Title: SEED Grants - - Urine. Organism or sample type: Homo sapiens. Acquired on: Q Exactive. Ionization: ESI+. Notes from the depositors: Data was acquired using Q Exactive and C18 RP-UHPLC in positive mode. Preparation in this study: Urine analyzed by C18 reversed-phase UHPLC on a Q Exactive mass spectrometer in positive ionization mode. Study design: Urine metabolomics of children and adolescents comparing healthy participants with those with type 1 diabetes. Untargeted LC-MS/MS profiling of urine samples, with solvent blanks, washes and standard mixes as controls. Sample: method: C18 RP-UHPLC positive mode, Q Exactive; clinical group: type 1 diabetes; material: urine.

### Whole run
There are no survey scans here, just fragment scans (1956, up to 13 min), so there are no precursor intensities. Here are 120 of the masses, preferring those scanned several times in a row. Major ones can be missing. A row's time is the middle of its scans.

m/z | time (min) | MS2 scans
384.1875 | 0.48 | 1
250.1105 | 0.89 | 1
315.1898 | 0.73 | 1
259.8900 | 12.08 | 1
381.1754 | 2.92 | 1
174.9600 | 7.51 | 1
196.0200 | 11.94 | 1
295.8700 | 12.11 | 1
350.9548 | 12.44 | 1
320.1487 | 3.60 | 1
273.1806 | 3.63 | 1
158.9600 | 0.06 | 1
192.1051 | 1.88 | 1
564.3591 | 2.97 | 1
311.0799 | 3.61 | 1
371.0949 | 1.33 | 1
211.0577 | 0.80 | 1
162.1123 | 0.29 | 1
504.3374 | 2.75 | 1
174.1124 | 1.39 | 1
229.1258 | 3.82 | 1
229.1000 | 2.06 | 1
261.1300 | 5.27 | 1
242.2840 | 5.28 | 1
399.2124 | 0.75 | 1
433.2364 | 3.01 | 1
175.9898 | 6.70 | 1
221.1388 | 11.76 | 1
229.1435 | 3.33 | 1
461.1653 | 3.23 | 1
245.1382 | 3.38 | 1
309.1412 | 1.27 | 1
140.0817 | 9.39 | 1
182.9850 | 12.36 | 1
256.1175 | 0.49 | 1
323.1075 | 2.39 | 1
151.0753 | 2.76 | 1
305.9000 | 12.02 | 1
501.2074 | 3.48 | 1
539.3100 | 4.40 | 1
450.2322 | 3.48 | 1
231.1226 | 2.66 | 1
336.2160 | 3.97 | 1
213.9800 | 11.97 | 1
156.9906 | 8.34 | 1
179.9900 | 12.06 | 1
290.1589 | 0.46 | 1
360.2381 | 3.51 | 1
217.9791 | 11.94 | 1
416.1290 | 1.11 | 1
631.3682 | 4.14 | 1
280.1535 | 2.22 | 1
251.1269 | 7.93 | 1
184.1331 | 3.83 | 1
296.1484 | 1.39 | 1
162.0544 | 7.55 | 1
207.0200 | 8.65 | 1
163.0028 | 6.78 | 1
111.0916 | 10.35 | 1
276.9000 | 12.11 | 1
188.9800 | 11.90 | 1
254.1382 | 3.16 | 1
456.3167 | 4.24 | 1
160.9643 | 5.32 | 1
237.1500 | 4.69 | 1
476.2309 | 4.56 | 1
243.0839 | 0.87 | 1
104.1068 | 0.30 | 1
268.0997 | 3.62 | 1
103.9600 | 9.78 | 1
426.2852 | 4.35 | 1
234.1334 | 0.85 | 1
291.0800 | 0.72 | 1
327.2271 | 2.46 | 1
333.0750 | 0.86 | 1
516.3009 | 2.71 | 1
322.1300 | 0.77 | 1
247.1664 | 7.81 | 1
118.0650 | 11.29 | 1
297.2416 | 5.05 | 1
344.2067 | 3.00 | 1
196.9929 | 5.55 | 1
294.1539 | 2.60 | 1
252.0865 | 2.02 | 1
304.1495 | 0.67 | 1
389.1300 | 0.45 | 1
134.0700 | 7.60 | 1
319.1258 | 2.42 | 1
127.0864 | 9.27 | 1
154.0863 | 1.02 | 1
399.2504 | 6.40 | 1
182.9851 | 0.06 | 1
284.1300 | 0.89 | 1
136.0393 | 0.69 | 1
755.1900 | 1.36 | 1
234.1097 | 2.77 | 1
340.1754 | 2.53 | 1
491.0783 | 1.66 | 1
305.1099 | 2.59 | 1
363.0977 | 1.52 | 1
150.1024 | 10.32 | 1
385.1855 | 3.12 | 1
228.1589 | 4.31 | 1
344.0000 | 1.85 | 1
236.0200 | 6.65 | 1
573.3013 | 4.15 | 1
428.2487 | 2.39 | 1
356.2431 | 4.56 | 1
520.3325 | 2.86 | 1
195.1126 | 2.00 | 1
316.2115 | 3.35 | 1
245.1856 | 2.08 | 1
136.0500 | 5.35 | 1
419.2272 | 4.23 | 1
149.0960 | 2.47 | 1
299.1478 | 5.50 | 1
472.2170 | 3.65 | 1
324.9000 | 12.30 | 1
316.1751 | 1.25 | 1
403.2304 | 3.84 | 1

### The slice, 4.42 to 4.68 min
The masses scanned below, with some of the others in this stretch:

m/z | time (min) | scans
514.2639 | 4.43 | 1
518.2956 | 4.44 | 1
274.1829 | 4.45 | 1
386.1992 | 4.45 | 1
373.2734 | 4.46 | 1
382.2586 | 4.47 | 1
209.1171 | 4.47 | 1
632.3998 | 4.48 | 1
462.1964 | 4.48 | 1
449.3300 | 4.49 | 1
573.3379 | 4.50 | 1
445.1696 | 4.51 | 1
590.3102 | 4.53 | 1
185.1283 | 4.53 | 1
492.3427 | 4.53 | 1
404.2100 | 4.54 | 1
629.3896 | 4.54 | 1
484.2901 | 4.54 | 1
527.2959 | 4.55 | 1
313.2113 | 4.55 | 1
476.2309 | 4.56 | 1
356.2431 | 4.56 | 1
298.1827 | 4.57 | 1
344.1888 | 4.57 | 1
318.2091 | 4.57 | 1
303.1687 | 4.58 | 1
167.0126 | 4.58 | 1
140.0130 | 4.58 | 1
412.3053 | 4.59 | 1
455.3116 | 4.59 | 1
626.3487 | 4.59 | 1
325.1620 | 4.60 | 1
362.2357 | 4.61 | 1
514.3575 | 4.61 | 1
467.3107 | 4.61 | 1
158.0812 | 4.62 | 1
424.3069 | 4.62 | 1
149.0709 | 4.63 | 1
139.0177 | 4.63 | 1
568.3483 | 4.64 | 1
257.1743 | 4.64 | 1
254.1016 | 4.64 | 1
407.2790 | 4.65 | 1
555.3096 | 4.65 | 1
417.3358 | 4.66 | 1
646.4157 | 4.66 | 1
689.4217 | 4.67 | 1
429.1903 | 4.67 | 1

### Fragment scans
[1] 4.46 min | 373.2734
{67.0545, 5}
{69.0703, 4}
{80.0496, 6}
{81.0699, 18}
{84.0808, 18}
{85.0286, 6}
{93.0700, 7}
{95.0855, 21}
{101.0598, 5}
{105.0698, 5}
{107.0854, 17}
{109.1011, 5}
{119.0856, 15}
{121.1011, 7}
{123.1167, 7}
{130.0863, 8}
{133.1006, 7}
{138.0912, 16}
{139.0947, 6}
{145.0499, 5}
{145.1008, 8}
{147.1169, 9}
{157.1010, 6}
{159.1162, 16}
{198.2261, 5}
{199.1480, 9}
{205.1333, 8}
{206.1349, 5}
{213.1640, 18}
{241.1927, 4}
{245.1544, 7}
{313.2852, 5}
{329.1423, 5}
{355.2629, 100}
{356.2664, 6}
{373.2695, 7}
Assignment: Neutral losses: H2O to 355.2629. Fragments with one fitting formula: 159.1162 C12H15+, 157.1010 C12H13+, 147.1169 C11H15+, 145.1008 C11H13+, 138.0912 C8H12NO+, 133.1006 C10H13+, 130.0863 C6H12NO2+, 123.1167 C9H15+, 121.1011 C9H13+, 119.0856 C9H11+, 109.1011 C8H13+, 107.0854 C8H11+, 105.0698 C8H9+, 95.0855 C7H11+, 93.0700 C7H9+, 85.0286 C4H5O2+, 84.0808 C5H10N+, 81.0699 C6H9+, 80.0496 C5H6N+. Formula: undetermined. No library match.

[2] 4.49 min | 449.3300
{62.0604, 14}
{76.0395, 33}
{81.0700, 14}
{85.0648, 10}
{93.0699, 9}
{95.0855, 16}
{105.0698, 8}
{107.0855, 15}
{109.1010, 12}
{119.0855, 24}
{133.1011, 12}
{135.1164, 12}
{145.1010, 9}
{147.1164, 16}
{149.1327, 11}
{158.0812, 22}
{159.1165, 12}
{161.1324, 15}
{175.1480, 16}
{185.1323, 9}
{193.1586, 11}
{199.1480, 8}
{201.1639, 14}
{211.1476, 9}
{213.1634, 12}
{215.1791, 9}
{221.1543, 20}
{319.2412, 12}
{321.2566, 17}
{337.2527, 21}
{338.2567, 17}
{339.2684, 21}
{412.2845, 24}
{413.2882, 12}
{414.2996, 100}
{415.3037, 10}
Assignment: Fragments with one fitting formula: 161.1324 C12H17+, 159.1165 C12H15+, 158.0812 C7H12NO3+, 149.1327 C11H17+, 147.1164 C11H15+, 145.1010 C11H13+, 135.1164 C10H15+, 133.1011 C10H13+, 119.0855 C9H11+, 109.1010 C8H13+, 107.0855 C8H11+, 105.0698 C8H9+, 95.0855 C7H11+, 93.0699 C7H9+, 85.0648 C5H9O+, 81.0700 C6H9+, 76.0395 C2H6NO2+, 62.0604 C2H8NO+. Formula: undetermined. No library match.

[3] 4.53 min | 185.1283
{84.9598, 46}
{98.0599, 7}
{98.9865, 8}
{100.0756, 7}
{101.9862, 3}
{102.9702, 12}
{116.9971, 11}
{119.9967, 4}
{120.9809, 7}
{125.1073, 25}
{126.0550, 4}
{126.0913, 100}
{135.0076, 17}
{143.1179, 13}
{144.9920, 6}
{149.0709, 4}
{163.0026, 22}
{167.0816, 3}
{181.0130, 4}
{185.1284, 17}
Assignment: C9H17N2O2+; most likely C9H16N2O2 as [M+H]+. No structure assigned.
Assigned peaks: 98.0599 C5H8NO+ (C4H9NO lost); 100.0756 C5H10NO+ (C4H7NO lost); 125.1073 C7H13N2+ (C2H4O2 lost); 126.0913 C7H12NO+ (C2H5NO lost); 143.1179 C7H15N2O+ (C2H2O lost); 185.1284 precursor
Chance of each structure for C9H16N2O2 [M+H]+: 0.46 N-[3-(2-oxopyrrolidin-1-yl)propyl]acetamide, CC(=O)NCCCN1CCCC1=O; 0.54 not listed

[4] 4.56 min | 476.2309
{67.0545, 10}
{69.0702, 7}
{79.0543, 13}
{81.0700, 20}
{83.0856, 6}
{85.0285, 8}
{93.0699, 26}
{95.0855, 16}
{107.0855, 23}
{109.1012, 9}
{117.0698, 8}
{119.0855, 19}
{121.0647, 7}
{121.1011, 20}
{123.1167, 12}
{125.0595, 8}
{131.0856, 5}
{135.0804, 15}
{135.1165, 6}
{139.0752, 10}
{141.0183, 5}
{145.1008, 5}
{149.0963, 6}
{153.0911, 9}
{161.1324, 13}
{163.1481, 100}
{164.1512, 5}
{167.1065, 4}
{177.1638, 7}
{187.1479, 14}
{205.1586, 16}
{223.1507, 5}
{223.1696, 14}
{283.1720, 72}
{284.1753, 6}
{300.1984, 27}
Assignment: Neutral losses: C6H8O6 to 300.1984. Tentative formulas, best first: C22H38NO8S+ 0.56. If C22H38NO8S+: assigned ions: 300.1984 C16H30NO2S+, 283.1720 C16H27O2S+, 223.1696 C14H23O2+, 223.1507 C14H23S+, 205.1586 C14H21O+, 187.1479 C14H19+, 177.1638 C13H21+, 167.1065 C10H15O2+, 163.1481 C12H19+, 161.1324 C12H17+, 153.0911 C9H13O2+, 149.0963 C10H13O+, 145.1008 C11H13+, 141.0183 C6H5O4+, 139.0752 C8H11O2+, 135.1165 C10H15+, 135.0804 C9H11O+, 131.0856 C10H11+, 125.0595 C7H9O2+, 123.1167 C9H15+, 121.1011 C9H13+, 121.0647 C8H9O+, 119.0855 C9H11+, 117.0698 C9H9+, 109.1012 C8H13+, 107.0855 C8H11+, 95.0855 C7H11+, 93.0699 C7H9+, 85.0285 C4H5O2+, 83.0856 C6H11+, 81.0700 C6H9+, 79.0543 C6H7+, 69.0702 C5H9+, 67.0545 C5H7+. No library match.

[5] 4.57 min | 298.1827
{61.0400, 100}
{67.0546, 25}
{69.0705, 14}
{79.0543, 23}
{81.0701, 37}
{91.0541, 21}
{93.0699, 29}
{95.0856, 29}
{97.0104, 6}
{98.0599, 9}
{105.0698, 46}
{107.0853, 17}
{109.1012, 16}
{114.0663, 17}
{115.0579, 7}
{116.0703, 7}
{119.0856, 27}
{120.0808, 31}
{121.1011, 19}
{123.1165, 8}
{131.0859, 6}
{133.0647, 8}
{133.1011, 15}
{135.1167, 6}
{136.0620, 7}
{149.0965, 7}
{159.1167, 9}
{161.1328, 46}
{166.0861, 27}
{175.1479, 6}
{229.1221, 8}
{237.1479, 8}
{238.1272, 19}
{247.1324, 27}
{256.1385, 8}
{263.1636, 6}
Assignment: Fragments with one fitting formula: 161.1328 C12H17+, 149.0965 C10H13O+, 136.0620 C5H6N5+, 135.1167 C10H15+, 133.1011 C10H13+, 123.1165 C9H15+, 121.1011 C9H13+, 120.0808 C8H10N+, 119.0856 C9H11+, 116.0703 C5H10NO2+, 109.1012 C8H13+, 107.0853 C8H11+, 105.0698 C8H9+, 98.0599 C5H8NO+, 95.0856 C7H11+, 93.0699 C7H9+, 91.0541 C7H7+, 81.0701 C6H9+, 79.0543 C6H7+, 67.0546 C5H7+. Formula: undetermined. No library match.

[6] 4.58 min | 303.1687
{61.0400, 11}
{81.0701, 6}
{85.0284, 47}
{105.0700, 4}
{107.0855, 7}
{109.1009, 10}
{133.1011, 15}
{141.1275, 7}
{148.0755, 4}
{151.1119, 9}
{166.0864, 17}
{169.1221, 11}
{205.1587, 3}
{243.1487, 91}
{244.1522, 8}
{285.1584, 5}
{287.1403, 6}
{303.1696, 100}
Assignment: Best ion formula, uncertain: C17H23N2O3+. A better scan would help confirm this.
Assigned peaks: 81.0701 C6H9+; 85.0284 C4H5O2+; 105.0700 C8H9+ (C9H14N2O3 lost); 107.0855 C8H11+ (C9H12N2O3 lost); 109.1009 C8H13+ (C9H10N2O3 lost); 133.1011 C10H13+ (C7H10N2O3 lost); 141.1275 C9H17O+ (C8H6N2O2 lost); 148.0755 C9H10NO+ (C8H13NO2 lost); 151.1119 C10H15O+ (C7H8N2O2 lost); 166.0864 C9H12NO2+ (C8H11NO lost); 169.1221 C10H17O2+ (C7H6N2O lost); 243.1487 C15H19N2O+ (C2H4O2 lost); 303.1696 precursor
Chance of each structure for C17H22N2O3 [M+H]+: 0.16 CCC1=C(C)C(=O)NC1=Cc1[nH]c(C)c(CCC(=O)O)c1C; 0.03 CCC1=C(CC)C(=Cc2[nH]cc(CCC(=O)O)c2C)NC1=O; 0.81 not listed

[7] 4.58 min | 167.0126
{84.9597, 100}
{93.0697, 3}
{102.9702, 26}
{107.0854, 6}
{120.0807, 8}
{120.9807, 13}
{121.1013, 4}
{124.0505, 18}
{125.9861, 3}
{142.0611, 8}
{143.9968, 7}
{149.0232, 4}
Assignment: Reads as inorganic or metal-containing ion. A better scan would help confirm this.

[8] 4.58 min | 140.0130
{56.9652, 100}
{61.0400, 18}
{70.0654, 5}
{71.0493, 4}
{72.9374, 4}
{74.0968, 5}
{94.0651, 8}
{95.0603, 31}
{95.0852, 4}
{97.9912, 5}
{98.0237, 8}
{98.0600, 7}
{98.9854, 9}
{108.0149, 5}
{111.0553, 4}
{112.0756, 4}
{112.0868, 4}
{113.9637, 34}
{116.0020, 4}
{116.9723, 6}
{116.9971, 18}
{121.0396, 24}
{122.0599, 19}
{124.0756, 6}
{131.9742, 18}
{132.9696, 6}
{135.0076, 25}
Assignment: Formula: undetermined. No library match.

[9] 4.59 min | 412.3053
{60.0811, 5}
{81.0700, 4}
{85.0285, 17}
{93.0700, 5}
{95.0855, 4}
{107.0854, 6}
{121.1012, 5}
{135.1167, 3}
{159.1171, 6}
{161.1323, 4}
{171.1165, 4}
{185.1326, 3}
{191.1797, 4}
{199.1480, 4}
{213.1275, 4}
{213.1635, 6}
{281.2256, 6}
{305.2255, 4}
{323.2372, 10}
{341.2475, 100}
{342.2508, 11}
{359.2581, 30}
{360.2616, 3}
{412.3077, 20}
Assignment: Tentatively Norcholic acid, CC(CC(=O)O)C1CCC2C3C(O)CC4CC(O)CCC4(C)C3CC(O)C12C (C23H38O5, [M+NH4]+). Class: Steroids and steroid derivatives.
Assigned peaks: 85.0285 C4H5O2+; 93.0700 C7H9+; 107.0854 C8H11+; 121.1012 C9H13+; 159.1171 C12H15+; 171.1165 C13H15+; 191.1797 C14H23+; 199.1480 C15H19+; 213.1275 C15H17O+; 213.1635 C16H21+; 281.2256 C21H29+; 323.2372 C23H31O+; 341.2475 C23H33O2+; 359.2581 C23H35O3+ (2 H2O + NH3 lost); 412.3077 precursor
Chance of each structure for C23H38O5 [M+NH4]+: 0.53 Norcholic acid, CC(CC(=O)O)C1CCC2C3C(O)CC4CC(O)CCC4(C)C3CC(O)C12C; 0.08 CC(CCC(=O)O)C1CCC2C1C(O)CC1C2C(O)CC2CC(O)CCC21C; 0.05 CC(CCC(=O)O)C1CCC2C3C(O)CC4CC(O)CCC4C3CC(O)C12C; 0.04 Noravicholic acid, CC(CC(=O)O)C1C(O)CC2C3C(O)CC4CC(O)CCC4(C)C3CCC21C; 0.04 CC(CCC(=O)O)C1C(O)CC2C1CCC1C2C(O)CC2CC(O)CCC21C; 0.26 not listed

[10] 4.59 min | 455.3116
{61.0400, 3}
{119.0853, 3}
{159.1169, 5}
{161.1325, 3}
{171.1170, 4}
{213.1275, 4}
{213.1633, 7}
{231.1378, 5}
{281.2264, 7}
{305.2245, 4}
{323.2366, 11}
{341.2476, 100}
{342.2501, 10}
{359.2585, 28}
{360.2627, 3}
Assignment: Tentative formulas, best first: C24H43N2O6+ 0.76. If C24H43N2O6+: peaks explained: 359.2585 C23H35O3+, 341.2476 C23H33O2+, 323.2366 C23H31O+, 281.2264 C21H29+, 231.1378 C15H19O2+, 213.1633 C16H21+, 159.1169 C12H15+. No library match.

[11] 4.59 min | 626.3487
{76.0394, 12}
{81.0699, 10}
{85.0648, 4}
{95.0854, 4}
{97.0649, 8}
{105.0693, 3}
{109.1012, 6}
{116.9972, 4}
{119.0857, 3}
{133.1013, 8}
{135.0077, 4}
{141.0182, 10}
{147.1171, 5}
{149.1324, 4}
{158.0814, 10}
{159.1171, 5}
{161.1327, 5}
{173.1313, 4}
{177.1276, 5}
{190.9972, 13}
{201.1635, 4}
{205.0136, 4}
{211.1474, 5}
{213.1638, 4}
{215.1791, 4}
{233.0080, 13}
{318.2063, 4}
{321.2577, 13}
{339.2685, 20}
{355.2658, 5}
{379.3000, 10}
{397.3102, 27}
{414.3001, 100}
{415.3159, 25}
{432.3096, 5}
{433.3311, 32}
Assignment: Fragments with one fitting formula: 159.1171 C12H15+, 158.0814 C7H12NO3+, 141.0182 C6H5O4+, 133.1013 C10H13+, 109.1012 C8H13+, 97.0649 C6H9O+, 81.0699 C6H9+, 76.0394 C2H6NO2+. Tentative formulas, best first: C39H48NO6+ 0.11. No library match.

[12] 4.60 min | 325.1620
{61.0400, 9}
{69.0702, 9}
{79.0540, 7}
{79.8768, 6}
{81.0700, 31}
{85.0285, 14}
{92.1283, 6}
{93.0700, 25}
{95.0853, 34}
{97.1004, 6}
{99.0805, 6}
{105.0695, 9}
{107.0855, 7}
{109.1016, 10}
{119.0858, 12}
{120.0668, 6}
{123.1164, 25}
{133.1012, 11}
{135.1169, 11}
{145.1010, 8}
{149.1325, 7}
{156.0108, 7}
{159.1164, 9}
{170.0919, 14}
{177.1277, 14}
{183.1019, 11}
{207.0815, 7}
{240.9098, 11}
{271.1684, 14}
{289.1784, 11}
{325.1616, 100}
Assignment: C15H26NaO6+; most likely C15H26O6 as [M+Na]+. No structure assigned.
Assigned peaks: 69.0702 C5H9+; 79.0540 C6H7+; 81.0700 C6H9+; 85.0285 C4H5O2+; 93.0700 C7H9+; 95.0853 C7H11+; 97.1004 C7H13+; 99.0805 C6H11O+; 105.0695 C8H9+; 107.0855 C8H11+; 109.1016 C8H13+; 119.0858 C9H11+; 123.1164 C9H15+; 133.1012 C10H13+; 135.1169 C10H15+ (C5H11NaO6 lost); 145.1010 C11H13+; 149.1325 C11H17+ (C4H9NaO6 lost); 159.1164 C12H15+; 177.1277 C12H17O+; 183.1019 C10H15O3+ (C5H11NaO3 lost); 325.1616 precursor

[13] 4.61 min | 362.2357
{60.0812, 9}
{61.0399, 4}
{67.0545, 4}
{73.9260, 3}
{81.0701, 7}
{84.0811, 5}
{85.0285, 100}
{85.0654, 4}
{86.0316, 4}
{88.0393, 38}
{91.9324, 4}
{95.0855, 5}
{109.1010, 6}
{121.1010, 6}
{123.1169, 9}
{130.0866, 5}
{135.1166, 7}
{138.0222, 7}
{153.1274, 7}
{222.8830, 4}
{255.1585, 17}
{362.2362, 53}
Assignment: Best ion formula, uncertain: C18H36NO4S+.
Assigned peaks: 60.0812 C3H10N+; 81.0701 C6H9+; 84.0811 C5H10N+; 85.0285 C4H5O2+; 88.0393 C3H6NO2+; 95.0855 C7H11+; 109.1010 C8H13+; 121.1010 C9H13+; 123.1169 C9H15+; 130.0866 C6H12NO2+; 135.1166 C10H15+; 138.0222 C3H8NO3S+; 153.1274 C10H17O+; 255.1585 C14H23O4+; 362.2362 precursor
Chance of each structure for C18H36NO4S [M]+: 0.08 C[N+](C)(C)CC(CC(=O)O)OC(=O)CCCCCCCCCCS (in silico); 0.08 CSCCCCCCCCCC(=O)OC(CC(=O)O)C[N+](C)(C)C (in silico); 0.84 not listed

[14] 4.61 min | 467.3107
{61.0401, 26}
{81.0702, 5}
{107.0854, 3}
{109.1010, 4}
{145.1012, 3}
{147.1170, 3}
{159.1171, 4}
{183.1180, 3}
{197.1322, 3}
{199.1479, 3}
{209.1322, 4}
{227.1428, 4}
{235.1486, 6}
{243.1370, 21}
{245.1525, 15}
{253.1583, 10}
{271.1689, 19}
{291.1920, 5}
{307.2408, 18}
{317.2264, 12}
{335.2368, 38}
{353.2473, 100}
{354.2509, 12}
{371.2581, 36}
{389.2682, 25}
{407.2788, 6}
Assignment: Tentative formulas, best first: C25H43N2O6+ 0.66. If C25H43N2O6+: assigned ions: 407.2788 C24H39O5+, 389.2682 C24H37O4+, 371.2581 C24H35O3+, 353.2473 C24H33O2+, 335.2368 C24H31O+, 317.2264 C24H29+, 307.2408 C23H31+, 291.1920 C13H27N2O5+, 253.1583 C18H21O+, 243.1370 C16H19O2+, 235.1486 C18H19+, 209.1322 C16H17+, 81.0702 C6H9+. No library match.

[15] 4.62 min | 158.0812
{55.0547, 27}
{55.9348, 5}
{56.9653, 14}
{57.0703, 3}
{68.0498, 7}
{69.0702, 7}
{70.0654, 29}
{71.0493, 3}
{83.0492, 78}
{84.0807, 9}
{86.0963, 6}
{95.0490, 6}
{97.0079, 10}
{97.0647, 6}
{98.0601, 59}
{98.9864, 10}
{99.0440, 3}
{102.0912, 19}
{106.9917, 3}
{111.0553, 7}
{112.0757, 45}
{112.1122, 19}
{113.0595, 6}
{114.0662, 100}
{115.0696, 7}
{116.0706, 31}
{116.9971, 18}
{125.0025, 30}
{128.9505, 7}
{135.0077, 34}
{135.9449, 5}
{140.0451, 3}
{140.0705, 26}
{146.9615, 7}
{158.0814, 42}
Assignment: C7H12NO3+; most likely C7H11NO3 as [M+H]+. No structure assigned.
Assigned peaks: 55.0547 C4H7+ (C3H5NO3 lost); 68.0498 C4H6N+ (C3H6O3 lost); 69.0702 C5H9+ (C2H3NO3 lost); 70.0654 C4H8N+ (C3H4O3 lost); 83.0492 C5H7O+ (C2H5NO2 lost); 84.0807 C5H10N+ (C2H2O3 lost); 86.0963 C5H12N+ (C2O3 lost); 95.0490 C6H7O+ (CH5NO2 lost); 97.0647 C6H9O+ (CH3NO2 lost); 98.0601 C5H8NO+ (C2H4O2 lost); 102.0912 C5H12NO+ (C2O2 lost); 112.0757 C6H10NO+ (CH2O2 lost); 113.0595 C6H9O2+ (CH3NO lost); 140.0705 C7H10NO2+ (H2O lost); 158.0814 precursor

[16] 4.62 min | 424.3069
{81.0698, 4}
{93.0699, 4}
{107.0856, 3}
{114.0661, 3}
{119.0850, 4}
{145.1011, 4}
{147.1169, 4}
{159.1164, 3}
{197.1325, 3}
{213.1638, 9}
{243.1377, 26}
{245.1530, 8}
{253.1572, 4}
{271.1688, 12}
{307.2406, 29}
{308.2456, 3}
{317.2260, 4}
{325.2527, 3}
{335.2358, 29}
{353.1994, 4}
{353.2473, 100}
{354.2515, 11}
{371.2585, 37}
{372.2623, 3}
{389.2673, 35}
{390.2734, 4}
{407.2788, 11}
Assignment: Likely 3-alpha-7-beta-12-keto, CC(CCC(=O)O)C1CCC2C3C(O)CC4CC(O)CCC4(C)C3CC(=O)C12C (C24H38O5, [M+NH4]+). Class: Steroids and steroid derivatives.
Assigned peaks: 93.0699 C7H9+; 213.1638 C16H21+; 335.2358 C24H31O+; 353.2473 C24H33O2+; 371.2585 C24H35O3+ (2 H2O + NH3 lost); 389.2673 C24H37O4+ (H2O + NH3 lost); 407.2788 C24H39O5+ (NH3 lost)
Chance of each structure for C24H38O5 [M+NH4]+: 0.80 3-alpha-7-beta-12-keto, CC(CCC(=O)O)C1CCC2C3C(O)CC4CC(O)CCC4(C)C3CC(=O)C12C; 0.20 not listed

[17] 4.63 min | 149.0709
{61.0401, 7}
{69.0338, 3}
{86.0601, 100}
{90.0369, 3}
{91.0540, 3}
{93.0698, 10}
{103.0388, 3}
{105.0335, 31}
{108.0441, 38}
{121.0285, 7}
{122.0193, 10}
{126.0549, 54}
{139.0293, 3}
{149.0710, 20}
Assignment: Best ion formula, uncertain: C8H9N2O+.

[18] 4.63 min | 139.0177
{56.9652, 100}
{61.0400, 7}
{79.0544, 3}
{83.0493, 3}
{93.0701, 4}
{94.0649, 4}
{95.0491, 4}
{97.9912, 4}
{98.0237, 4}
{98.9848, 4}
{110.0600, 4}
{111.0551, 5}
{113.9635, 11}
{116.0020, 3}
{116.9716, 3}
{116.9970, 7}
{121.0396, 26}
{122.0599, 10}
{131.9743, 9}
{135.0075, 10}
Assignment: Likely calcium adduct ion: CaC4H7N2O+. A better scan would help confirm this.

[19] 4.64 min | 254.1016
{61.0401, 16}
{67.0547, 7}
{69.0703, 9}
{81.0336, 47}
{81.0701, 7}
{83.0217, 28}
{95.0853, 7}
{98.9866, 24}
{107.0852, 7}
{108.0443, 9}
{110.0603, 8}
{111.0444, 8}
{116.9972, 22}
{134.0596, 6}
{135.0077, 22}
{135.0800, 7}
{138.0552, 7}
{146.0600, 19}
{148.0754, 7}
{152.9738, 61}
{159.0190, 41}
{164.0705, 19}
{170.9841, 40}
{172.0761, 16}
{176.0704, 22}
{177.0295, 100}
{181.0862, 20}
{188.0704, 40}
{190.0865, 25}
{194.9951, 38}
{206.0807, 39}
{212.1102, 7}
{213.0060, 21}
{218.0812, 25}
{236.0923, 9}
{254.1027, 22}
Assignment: Likely calcium adduct ion: CaC6H20N3O5+.

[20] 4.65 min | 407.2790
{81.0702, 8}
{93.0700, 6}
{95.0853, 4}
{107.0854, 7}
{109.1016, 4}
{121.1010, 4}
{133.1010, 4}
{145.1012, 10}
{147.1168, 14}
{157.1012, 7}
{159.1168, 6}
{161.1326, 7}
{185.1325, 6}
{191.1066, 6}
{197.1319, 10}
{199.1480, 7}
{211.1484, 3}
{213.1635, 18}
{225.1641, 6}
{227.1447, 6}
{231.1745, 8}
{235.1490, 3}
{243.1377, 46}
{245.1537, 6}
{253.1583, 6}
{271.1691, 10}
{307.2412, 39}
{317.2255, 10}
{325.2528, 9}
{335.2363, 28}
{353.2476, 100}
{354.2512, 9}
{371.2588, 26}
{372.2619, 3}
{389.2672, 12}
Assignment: Appears at about the same time as scan 16, and together they fit one molecule, C24H38O5, as [M+NH4]+ there and [M+H]+ here. Neutral formula C24H38O5 ([M+H]+); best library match 3-alpha-7-beta-12-keto, SMILES OC(=O)CCC(C)C1CCC2C3C(O)CC4CC(O)CCC4(C)C3CC(=O)C12C. Compound class: Steroids and steroid derivatives.
Assigned peaks: 81.0702 C6H9+; 93.0700 C7H9+; 95.0853 C7H11+; 107.0854 C8H11+; 109.1016 C8H13+; 121.1010 C9H13+; 133.1010 C10H13+; 145.1012 C11H13+; 147.1168 C11H15+; 157.1012 C12H13+; 159.1168 C12H15+; 161.1326 C12H17+; 185.1325 C14H17+; 191.1066 C12H15O2+; 197.1319 C15H17+; 199.1480 C15H19+; 211.1484 C16H19+; 213.1635 C16H21+ (C8H18O5 lost); 231.1745 C16H23O+ (C8H16O4 lost); 245.1537 C16H21O2+ (C8H18O3 lost); 307.2412 C23H31+; 317.2255 C24H29+; 325.2528 C23H33O+; 335.2363 C24H31O+; 353.2476 C24H33O2+ (3 H2O lost); 371.2588 C24H35O3+ (2 H2O lost)

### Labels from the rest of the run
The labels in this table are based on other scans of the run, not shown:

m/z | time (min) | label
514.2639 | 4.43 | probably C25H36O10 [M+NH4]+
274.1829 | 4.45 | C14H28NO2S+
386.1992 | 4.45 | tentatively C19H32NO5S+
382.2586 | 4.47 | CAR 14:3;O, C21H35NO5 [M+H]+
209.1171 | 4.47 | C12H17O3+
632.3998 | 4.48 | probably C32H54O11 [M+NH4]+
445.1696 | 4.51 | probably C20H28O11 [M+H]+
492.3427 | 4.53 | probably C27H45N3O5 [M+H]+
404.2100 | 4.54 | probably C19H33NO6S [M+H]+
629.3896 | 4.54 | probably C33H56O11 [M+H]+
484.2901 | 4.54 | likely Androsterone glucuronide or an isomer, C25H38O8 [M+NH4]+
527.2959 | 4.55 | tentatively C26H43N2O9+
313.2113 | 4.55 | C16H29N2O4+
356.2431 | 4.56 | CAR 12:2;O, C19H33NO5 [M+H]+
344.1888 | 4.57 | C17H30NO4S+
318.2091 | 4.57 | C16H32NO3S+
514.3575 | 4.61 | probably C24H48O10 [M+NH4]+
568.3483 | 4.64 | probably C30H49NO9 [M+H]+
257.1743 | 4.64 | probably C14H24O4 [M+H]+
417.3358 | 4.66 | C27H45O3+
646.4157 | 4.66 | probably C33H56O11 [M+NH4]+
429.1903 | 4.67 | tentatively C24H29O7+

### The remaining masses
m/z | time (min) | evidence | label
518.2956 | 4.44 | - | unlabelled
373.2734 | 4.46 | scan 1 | unlabelled
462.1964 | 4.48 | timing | probably [M+NH4]+ of the molecule that gives 445.1696 (C20H28O11)
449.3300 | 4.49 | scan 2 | unlabelled
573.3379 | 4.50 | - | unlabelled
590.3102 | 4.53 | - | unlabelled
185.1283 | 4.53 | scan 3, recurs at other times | probably C9H16N2O2 [M+H]+ (perhaps background, or a peak's tail)
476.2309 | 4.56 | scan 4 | unlabelled
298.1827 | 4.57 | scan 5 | unlabelled
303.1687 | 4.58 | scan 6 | tentatively C17H23N2O3+
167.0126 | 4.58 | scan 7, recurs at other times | probably an inorganic or metal-containing ion (perhaps background, or a peak's tail)
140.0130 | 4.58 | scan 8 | unlabelled
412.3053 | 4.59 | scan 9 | tentatively Norcholic acid, C23H38O5 [M+NH4]+
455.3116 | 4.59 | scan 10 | unlabelled
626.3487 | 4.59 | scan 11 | unlabelled
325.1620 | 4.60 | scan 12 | probably C15H26O6 [M+Na]+
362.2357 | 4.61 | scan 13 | tentatively C18H36NO4S+
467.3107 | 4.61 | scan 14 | unlabelled
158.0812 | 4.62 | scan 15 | probably C7H11NO3 [M+H]+
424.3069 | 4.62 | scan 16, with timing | probably [M+NH4]+ of the molecule that gives 407.2790 (putatively 3-alpha-7-beta-12-keto)
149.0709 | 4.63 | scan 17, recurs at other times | tentatively C8H9N2O+ (perhaps background, or a peak's tail)
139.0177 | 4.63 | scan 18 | probably a calcium adduct ion
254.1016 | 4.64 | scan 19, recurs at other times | probably a calcium adduct ion (perhaps background, or a peak's tail)
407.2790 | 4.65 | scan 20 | putatively 3-alpha-7-beta-12-keto, C24H38O5 [M+H]+
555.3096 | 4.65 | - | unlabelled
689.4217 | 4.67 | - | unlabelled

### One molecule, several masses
- At 4.51 min, 2 masses probably come from one molecule, C20H28O11: 445.1696 [M+H]+ and 462.1964 [M+NH4]+.
- At 4.65 min, 2 masses probably come from one molecule, putatively 3-alpha-7-beta-12-keto (C24H38O5): 407.2790 [M+H]+ and 424.3069 [M+NH4]+.